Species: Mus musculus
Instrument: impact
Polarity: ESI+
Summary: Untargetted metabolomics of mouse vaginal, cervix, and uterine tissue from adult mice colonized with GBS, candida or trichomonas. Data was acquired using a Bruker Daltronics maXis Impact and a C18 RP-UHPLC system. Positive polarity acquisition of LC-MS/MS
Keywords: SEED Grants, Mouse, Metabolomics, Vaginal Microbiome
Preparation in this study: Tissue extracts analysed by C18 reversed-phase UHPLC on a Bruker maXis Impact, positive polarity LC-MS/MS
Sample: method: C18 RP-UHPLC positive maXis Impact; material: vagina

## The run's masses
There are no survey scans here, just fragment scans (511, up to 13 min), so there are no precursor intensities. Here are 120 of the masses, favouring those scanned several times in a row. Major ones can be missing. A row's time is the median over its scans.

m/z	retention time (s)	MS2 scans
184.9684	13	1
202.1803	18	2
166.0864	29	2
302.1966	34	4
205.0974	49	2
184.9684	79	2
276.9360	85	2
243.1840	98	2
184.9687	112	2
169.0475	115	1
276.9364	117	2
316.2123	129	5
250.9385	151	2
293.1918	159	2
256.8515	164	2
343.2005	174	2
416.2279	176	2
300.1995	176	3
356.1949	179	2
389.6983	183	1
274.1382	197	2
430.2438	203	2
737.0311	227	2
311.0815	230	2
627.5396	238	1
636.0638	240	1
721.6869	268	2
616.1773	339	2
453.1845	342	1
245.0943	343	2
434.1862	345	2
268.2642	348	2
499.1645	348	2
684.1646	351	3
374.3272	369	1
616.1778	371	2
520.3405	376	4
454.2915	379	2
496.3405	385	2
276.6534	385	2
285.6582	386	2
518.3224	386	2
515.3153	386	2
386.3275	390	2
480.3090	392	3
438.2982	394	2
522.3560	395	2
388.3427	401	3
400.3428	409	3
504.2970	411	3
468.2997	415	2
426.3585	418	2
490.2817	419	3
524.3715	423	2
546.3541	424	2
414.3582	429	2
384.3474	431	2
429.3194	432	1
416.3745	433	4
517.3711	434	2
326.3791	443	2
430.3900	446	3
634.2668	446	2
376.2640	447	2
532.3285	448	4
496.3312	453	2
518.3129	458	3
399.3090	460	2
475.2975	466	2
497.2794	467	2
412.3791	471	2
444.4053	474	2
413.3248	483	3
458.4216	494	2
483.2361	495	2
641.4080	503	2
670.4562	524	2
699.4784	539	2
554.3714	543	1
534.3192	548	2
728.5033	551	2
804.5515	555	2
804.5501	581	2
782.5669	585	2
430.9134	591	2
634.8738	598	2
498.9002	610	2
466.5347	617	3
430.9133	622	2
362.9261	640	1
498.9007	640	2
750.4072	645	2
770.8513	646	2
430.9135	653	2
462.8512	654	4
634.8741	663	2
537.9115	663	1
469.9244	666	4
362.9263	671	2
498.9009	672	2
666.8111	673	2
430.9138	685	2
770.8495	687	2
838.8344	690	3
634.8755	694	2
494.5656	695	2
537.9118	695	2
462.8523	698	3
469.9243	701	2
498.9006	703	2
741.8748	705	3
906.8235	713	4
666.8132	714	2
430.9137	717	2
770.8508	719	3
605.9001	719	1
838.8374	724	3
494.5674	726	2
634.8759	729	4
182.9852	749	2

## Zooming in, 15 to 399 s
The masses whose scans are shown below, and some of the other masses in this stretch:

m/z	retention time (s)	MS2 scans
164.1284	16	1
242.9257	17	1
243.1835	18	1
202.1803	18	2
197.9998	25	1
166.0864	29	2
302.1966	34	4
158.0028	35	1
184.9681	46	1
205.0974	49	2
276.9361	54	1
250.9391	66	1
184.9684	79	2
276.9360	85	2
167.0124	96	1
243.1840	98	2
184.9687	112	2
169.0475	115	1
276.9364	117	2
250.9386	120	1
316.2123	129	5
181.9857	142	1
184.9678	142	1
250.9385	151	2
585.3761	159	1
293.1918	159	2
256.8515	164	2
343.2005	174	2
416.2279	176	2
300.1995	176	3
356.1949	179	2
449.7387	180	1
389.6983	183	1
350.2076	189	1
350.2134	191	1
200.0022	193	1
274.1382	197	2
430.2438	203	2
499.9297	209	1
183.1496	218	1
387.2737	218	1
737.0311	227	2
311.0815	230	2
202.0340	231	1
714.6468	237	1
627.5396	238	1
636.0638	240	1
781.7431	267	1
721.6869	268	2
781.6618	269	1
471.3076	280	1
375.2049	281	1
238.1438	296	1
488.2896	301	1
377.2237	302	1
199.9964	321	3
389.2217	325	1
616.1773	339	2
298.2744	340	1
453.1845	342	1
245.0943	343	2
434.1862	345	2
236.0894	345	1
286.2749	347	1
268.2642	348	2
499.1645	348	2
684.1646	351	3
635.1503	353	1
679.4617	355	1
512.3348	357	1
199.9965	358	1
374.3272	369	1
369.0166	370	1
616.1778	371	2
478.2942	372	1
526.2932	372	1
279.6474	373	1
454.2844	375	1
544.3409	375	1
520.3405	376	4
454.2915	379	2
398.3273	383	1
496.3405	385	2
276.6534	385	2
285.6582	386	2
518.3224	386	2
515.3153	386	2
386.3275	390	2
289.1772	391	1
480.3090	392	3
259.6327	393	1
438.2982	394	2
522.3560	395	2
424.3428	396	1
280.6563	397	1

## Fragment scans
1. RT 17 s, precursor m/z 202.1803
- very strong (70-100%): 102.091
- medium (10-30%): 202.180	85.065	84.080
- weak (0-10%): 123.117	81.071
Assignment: Peaks explained: 102.091 C5H12NO+, 85.065 C5H9O+. Putatively 4-Hydroxy-1-(2-hydroxyethyl)-2,2,6,6-tetramethylpiperidine (C11H23NO2, [M+H]+): CC1(C)CC(O)CC(C)(C)N1CCO

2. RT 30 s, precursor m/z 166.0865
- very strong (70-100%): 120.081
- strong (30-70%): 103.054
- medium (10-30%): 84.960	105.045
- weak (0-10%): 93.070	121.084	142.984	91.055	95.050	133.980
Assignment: Phenylalanine, NC(Cc1ccccc1)C(=O)O; C9H11NO2, [M+H]+. No standard was run.
Ranked candidates for C9H11NO2 [M+H]+:
Phenylalanine, NC(Cc1ccccc1)C(=O)O, p=0.91
something else, p=0.09

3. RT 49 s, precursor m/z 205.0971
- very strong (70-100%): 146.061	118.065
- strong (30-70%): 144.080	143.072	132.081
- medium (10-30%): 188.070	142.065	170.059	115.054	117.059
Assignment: The precursor loses H3N (ammonia) to 188.070. [M+H]+, C11H12N2O2, NC(Cc1c[nH]c2ccccc12)C(=O)O, Tryptophan [level 2]

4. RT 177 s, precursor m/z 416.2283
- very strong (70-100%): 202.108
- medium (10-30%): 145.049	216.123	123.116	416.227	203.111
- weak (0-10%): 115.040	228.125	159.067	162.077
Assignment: Ion C20H34NO8+, likely [M+H]+ of C20H33NO8; structure open.
Ranked candidates for C20H33NO8 [M+H]+:
COC(=O)CCC(=O)OC1CC(C)(C)N(CCOC(=O)CCC(=O)O)C(C)(C)C1 (in silico), p=0.21
something else, p=0.79

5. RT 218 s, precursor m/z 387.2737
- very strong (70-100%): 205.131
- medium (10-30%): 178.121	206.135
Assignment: The ion is C20H36N4NaO2+.

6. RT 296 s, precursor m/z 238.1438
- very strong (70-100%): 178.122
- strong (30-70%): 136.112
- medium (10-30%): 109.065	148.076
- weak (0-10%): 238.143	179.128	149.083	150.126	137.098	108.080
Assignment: Neutral losses: C2H4O2 to 178.122. Ion C13H20NO3+, likely [M+H]+ of C13H19NO3; structure open.

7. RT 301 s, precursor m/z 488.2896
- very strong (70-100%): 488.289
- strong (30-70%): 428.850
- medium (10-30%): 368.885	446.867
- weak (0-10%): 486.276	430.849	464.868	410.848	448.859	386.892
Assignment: Ion formula probably C28H39N3NaO3+. A better scan would help confirm this.

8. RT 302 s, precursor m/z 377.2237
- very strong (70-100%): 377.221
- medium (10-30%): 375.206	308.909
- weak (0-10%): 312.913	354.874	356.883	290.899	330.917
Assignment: Ion formula probably C24H29N2O2+. A better scan would help confirm this.

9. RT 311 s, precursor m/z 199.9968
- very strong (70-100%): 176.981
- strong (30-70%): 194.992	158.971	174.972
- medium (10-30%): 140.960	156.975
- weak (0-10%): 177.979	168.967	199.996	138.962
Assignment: Likely inorganic or metal-containing ion. A better scan would help confirm this.

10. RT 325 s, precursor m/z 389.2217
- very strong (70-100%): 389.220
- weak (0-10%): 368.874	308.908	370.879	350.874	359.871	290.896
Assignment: Ion formula probably C23H30N2NaO2+. A better scan would help confirm this.

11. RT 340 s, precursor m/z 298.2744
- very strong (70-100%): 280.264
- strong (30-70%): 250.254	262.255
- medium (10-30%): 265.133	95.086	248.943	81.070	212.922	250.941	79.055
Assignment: Neutral losses: H2O to 280.264. A weak lead: SPB 18:2;O2, C18H35NO2, [M+H]+. A better scan would help confirm this.

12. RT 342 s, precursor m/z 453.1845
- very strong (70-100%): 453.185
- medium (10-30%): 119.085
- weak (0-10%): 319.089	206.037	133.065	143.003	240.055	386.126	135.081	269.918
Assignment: Small ions: 135.081 C9H11O+, 119.085 C9H11+. No confident formula. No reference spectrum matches.

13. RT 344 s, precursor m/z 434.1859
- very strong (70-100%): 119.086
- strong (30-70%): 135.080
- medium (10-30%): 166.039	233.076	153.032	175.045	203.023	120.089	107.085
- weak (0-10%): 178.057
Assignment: Small ions: 119.086 C9H11+, 107.085 C8H11+. No confident formula. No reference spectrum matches.

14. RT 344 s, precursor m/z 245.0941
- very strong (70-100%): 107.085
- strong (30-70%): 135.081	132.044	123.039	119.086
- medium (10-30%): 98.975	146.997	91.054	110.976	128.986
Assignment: Small ions: 135.081 C9H11O+, 119.086 C9H11+, 107.085 C8H11+, 91.054 C7H7+. Often a marker: 91.054 (benzyl or tropylium); isomers are possible. No confident formula. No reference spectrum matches.

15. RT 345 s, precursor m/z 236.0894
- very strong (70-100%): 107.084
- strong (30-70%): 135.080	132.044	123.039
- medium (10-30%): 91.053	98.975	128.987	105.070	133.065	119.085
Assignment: Small ions: 119.085 C9H11+, 105.070 C8H9+, 91.053 C7H7+. Often a marker: 91.053 (benzyl or tropylium); isomers are possible. No confident formula. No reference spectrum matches.

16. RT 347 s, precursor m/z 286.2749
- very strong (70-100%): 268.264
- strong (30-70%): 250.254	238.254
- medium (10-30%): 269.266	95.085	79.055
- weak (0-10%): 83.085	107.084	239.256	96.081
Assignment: Neutral losses: H2O to 268.264, 2 H2O to 250.254. Assigned product ions: 268.264 C17H34NO+, 250.254 C17H32N+, 238.254 C16H32N+. Ion C17H36NO2+, likely [M+H]+ of C17H35NO2; structure open.

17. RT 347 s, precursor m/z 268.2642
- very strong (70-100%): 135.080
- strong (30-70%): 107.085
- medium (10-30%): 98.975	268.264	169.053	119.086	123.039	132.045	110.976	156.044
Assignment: The ion is C17H34NO+. A better scan would help confirm this.

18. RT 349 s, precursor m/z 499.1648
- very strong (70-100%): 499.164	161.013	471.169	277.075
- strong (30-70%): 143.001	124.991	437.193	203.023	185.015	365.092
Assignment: Likely metal adduct ion.

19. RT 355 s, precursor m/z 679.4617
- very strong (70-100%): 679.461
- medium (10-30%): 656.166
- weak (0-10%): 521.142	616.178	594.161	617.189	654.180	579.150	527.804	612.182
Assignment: Ion formula probably C33H68NaO12+. This ion alone may not settle the call.

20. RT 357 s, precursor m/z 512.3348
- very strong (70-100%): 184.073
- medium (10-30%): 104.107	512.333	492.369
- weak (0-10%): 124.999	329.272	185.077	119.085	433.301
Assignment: Fragments: 184.073 C5H15NO4P+, 124.999 C2H6O4P+, 104.107 C5H14NO+. A weak lead: LPC 16:0;O, C24H50NO8P, [M+H]+.

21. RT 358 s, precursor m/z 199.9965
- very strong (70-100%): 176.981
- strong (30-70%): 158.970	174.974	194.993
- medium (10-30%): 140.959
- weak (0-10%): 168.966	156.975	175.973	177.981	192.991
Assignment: Likely inorganic or metal-containing ion. A better scan would help confirm this.

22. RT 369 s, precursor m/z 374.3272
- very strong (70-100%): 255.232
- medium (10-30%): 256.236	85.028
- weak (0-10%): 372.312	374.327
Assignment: Ion formula probably C21H44NO4+.
Ranked candidates for C21H44NO4 [M]+:
bis(2-hydroxyethyl)-methyl-(2-tetradecanoyloxyethyl)azanium, CCCCCCCCCCCCCC(=O)OCC[N+](C)(CCO)CCO, p=0.10
something else, p=0.90

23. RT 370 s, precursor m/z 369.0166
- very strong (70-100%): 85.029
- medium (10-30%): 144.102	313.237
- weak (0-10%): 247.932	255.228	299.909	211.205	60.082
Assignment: Small ions: 144.102 C7H14NO2+, 85.029 C4H5O2+. Often a marker: 85.029 (the acylcarnitine marker); isomers are possible. No confident formula. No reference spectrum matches.

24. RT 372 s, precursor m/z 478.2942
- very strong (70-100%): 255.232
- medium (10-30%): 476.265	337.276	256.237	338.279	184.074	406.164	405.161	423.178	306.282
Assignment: Neutral losses: C2H8NO4P to 337.276. The ion is C23H45NO7P+. A better scan would help confirm this.

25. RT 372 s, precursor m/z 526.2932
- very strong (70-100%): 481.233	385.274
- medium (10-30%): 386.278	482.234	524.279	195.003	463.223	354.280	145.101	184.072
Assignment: Neutral losses: C2H7N to 481.233, C2H8NO4P to 385.274. The ion is C27H45NO7P+. Class: Glycerophospholipids. A better scan would help confirm this.

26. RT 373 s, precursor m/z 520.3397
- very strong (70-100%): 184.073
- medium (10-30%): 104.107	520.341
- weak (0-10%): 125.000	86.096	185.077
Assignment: Lipid: LPC 18:2 (C26H50NO7P, [M+H]+).

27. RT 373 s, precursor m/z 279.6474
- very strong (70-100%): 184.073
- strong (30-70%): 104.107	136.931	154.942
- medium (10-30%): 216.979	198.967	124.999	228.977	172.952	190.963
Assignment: No confident formula. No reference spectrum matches.

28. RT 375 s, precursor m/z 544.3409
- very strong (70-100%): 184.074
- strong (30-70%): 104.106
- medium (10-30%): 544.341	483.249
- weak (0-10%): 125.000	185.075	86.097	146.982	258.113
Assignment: Peaks explained: 184.074 C5H15NO4P+, 104.106 C5H14NO+. Probably LPC 20:4, C28H50NO7P, as [M+H]+.

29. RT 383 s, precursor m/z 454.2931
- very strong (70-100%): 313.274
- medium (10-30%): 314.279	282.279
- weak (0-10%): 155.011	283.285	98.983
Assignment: Fragments are those of a lysophosphatidylethanolamine. Mass fits LPE 16:0, C21H44NO7P, as [M+H]+.

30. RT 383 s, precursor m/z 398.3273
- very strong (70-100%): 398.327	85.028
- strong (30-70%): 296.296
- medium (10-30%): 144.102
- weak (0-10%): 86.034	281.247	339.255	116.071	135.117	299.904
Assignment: CAR 16:1, C23H43NO4, [M+H]+; acylcarnitine by its class-specific fragments. Double-bond position and branching are not determined.

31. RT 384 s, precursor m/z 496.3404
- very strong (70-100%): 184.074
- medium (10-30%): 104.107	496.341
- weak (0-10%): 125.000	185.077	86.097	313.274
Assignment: Level 3: LPC 16:0 | C24H50NO7P | [M+H]+.

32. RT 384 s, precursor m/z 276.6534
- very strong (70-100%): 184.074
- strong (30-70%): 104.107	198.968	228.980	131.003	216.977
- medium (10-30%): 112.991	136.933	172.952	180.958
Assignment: No confident formula. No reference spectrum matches.

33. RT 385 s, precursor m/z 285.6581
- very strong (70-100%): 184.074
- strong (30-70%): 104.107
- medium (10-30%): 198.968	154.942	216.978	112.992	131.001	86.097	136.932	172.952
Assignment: Likely inorganic or metal-containing ion. A better scan would help confirm this.

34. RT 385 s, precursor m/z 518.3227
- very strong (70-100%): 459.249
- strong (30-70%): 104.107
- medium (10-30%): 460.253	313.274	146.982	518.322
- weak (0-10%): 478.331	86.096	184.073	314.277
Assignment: Elutes with scan 31, and the two masses fit one molecule, C24H50NO7P, as [M+H]+ there and [M+Na]+ here. Fragment formulas: 459.249 C21H41NaO7P+, 313.274 C19H37O3+, 104.107 C5H14NO+. Level 3: C24H50NO7P | [M+Na]+ | LPC 16:0 or isomer.

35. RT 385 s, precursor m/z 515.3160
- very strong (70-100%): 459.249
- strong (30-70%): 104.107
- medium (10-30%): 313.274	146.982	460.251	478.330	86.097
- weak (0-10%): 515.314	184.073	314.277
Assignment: Small ions: 104.107 C5H14NO+, 86.097 C5H12N+. Often a marker: 104.107 (choline); isomers are possible. No confident formula. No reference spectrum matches.

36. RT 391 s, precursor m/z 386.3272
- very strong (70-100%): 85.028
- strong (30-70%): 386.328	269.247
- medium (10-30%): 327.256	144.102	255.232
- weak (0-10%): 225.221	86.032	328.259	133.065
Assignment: The ion is C22H44NO4+. Class: Fatty Acyls.

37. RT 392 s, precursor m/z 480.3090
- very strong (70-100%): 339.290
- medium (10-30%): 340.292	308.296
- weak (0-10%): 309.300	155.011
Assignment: lysophosphatidylethanolamine; LPE 18:1; C23H46NO7P; [M+H]+.

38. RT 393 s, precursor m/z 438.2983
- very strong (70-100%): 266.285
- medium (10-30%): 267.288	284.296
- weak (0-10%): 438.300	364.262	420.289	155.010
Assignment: Assigned ions: 364.262 C18H39NO4P+, 266.285 C18H36N+. Ion C21H45NO6P+, likely [M+H]+ of C21H44NO6P; structure open.

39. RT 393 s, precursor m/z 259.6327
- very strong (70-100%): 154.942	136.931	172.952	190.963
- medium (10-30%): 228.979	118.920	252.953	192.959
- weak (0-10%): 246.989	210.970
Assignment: Likely inorganic or metal-containing ion.

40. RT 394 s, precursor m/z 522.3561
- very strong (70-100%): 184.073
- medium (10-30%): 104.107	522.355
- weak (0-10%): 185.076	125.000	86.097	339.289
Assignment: LPC 18:1, C26H52NO7P, [M+H]+; lysophosphatidylcholine by its class-specific fragments.

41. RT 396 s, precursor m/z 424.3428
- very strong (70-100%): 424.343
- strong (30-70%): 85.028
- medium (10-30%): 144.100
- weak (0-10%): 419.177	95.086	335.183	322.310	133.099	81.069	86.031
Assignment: The ion is C25H46NO4+. A better scan would help confirm this.

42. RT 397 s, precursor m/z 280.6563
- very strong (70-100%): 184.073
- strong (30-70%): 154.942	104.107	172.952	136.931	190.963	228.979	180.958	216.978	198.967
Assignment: Likely inorganic or metal-containing ion. A better scan would help confirm this.

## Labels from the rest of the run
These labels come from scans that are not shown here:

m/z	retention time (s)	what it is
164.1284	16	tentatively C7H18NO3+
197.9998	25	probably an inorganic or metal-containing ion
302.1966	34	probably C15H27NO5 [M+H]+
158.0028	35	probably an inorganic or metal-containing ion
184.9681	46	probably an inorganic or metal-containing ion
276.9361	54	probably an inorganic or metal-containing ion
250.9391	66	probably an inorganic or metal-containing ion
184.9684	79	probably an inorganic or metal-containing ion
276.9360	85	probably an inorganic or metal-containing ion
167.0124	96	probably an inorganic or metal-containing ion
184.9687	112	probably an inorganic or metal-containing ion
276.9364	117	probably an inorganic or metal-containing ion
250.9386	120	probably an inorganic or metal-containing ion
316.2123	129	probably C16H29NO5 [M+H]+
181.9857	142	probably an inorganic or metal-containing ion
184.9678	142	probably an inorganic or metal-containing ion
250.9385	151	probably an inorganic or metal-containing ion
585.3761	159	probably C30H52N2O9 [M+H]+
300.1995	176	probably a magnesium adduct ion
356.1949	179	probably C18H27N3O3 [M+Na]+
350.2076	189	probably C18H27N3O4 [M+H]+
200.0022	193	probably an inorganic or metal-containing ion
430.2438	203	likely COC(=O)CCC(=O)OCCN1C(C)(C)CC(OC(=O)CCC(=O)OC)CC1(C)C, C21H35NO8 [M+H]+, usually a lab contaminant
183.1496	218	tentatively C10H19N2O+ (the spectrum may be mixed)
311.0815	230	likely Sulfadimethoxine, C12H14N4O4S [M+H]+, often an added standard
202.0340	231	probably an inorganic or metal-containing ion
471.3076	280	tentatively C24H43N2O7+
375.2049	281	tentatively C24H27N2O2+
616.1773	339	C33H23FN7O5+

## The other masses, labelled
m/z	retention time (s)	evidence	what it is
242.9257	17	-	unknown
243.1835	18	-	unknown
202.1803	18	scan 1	putatively 4-Hydroxy-1-(2-hydroxyethyl)-2,2,6,6-tetramethylpiperidine, C11H23NO2 [M+H]+, usually a lab contaminant
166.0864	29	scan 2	Phenylalanine, C9H11NO2 [M+H]+
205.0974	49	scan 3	putatively Tryptophan, C11H12N2O2 [M+H]+
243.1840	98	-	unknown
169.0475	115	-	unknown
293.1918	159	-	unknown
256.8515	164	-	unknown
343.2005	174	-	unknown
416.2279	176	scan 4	probably C20H33NO8 [M+H]+
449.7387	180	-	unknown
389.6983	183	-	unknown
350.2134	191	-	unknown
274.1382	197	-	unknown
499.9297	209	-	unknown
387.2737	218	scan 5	C20H36N4NaO2+
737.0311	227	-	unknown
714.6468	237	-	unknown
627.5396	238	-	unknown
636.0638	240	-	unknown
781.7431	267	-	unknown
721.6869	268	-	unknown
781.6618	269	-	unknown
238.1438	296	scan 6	probably C13H19NO3 [M+H]+
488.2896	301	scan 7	tentatively C28H39N3NaO3+
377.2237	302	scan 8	tentatively C24H29N2O2+
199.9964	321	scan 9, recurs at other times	probably an inorganic or metal-containing ion (perhaps background, or a peak's tail)
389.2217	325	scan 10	tentatively C23H30N2NaO2+
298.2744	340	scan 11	tentatively SPB 18:2;O2, C18H35NO2 [M+H]+
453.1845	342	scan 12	unknown
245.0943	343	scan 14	unknown
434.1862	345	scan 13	unknown
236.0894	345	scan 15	unknown
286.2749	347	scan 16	probably C17H35NO2 [M+H]+
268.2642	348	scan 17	probably C17H34NO+
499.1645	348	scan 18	probably a metal adduct ion
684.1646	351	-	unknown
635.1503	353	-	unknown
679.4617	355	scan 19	tentatively C33H68NaO12+
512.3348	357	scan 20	tentatively LPC 16:0;O, C24H50NO8P [M+H]+
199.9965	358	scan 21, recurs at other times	probably an inorganic or metal-containing ion (perhaps background, or a peak's tail)
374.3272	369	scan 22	tentatively C21H44NO4+
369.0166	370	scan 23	unknown
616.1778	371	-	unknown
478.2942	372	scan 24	probably C23H45NO7P+
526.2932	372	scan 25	probably C27H45NO7P+
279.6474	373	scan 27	unknown
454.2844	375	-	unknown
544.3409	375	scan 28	likely LPC 20:4, C28H50NO7P [M+H]+
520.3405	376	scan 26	LPC 18:2, C26H50NO7P [M+H]+
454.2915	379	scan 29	LPE 16:0, C21H44NO7P [M+H]+
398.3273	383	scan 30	CAR 16:1, C23H43NO4 [M+H]+
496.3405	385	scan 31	LPC 16:0, C24H50NO7P [M+H]+
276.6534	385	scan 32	unknown
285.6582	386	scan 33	probably an inorganic or metal-containing ion
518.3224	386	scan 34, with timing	probably [M+Na]+ of the molecule that gives 496.3405 (LPC 16:0)
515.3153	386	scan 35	unknown
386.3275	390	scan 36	C22H44NO4+
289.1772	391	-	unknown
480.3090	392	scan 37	LPE 18:1, C23H46NO7P [M+H]+
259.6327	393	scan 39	probably an inorganic or metal-containing ion
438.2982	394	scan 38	probably C21H44NO6P [M+H]+
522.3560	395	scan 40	LPC 18:1, C26H52NO7P [M+H]+
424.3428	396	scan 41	probably C25H46NO4+
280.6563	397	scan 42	probably an inorganic or metal-containing ion

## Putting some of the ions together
- At 385 s, 2 masses probably come from one molecule, LPC 16:0 (C24H50NO7P): 496.3405 [M+H]+ and 518.3224 [M+Na]+.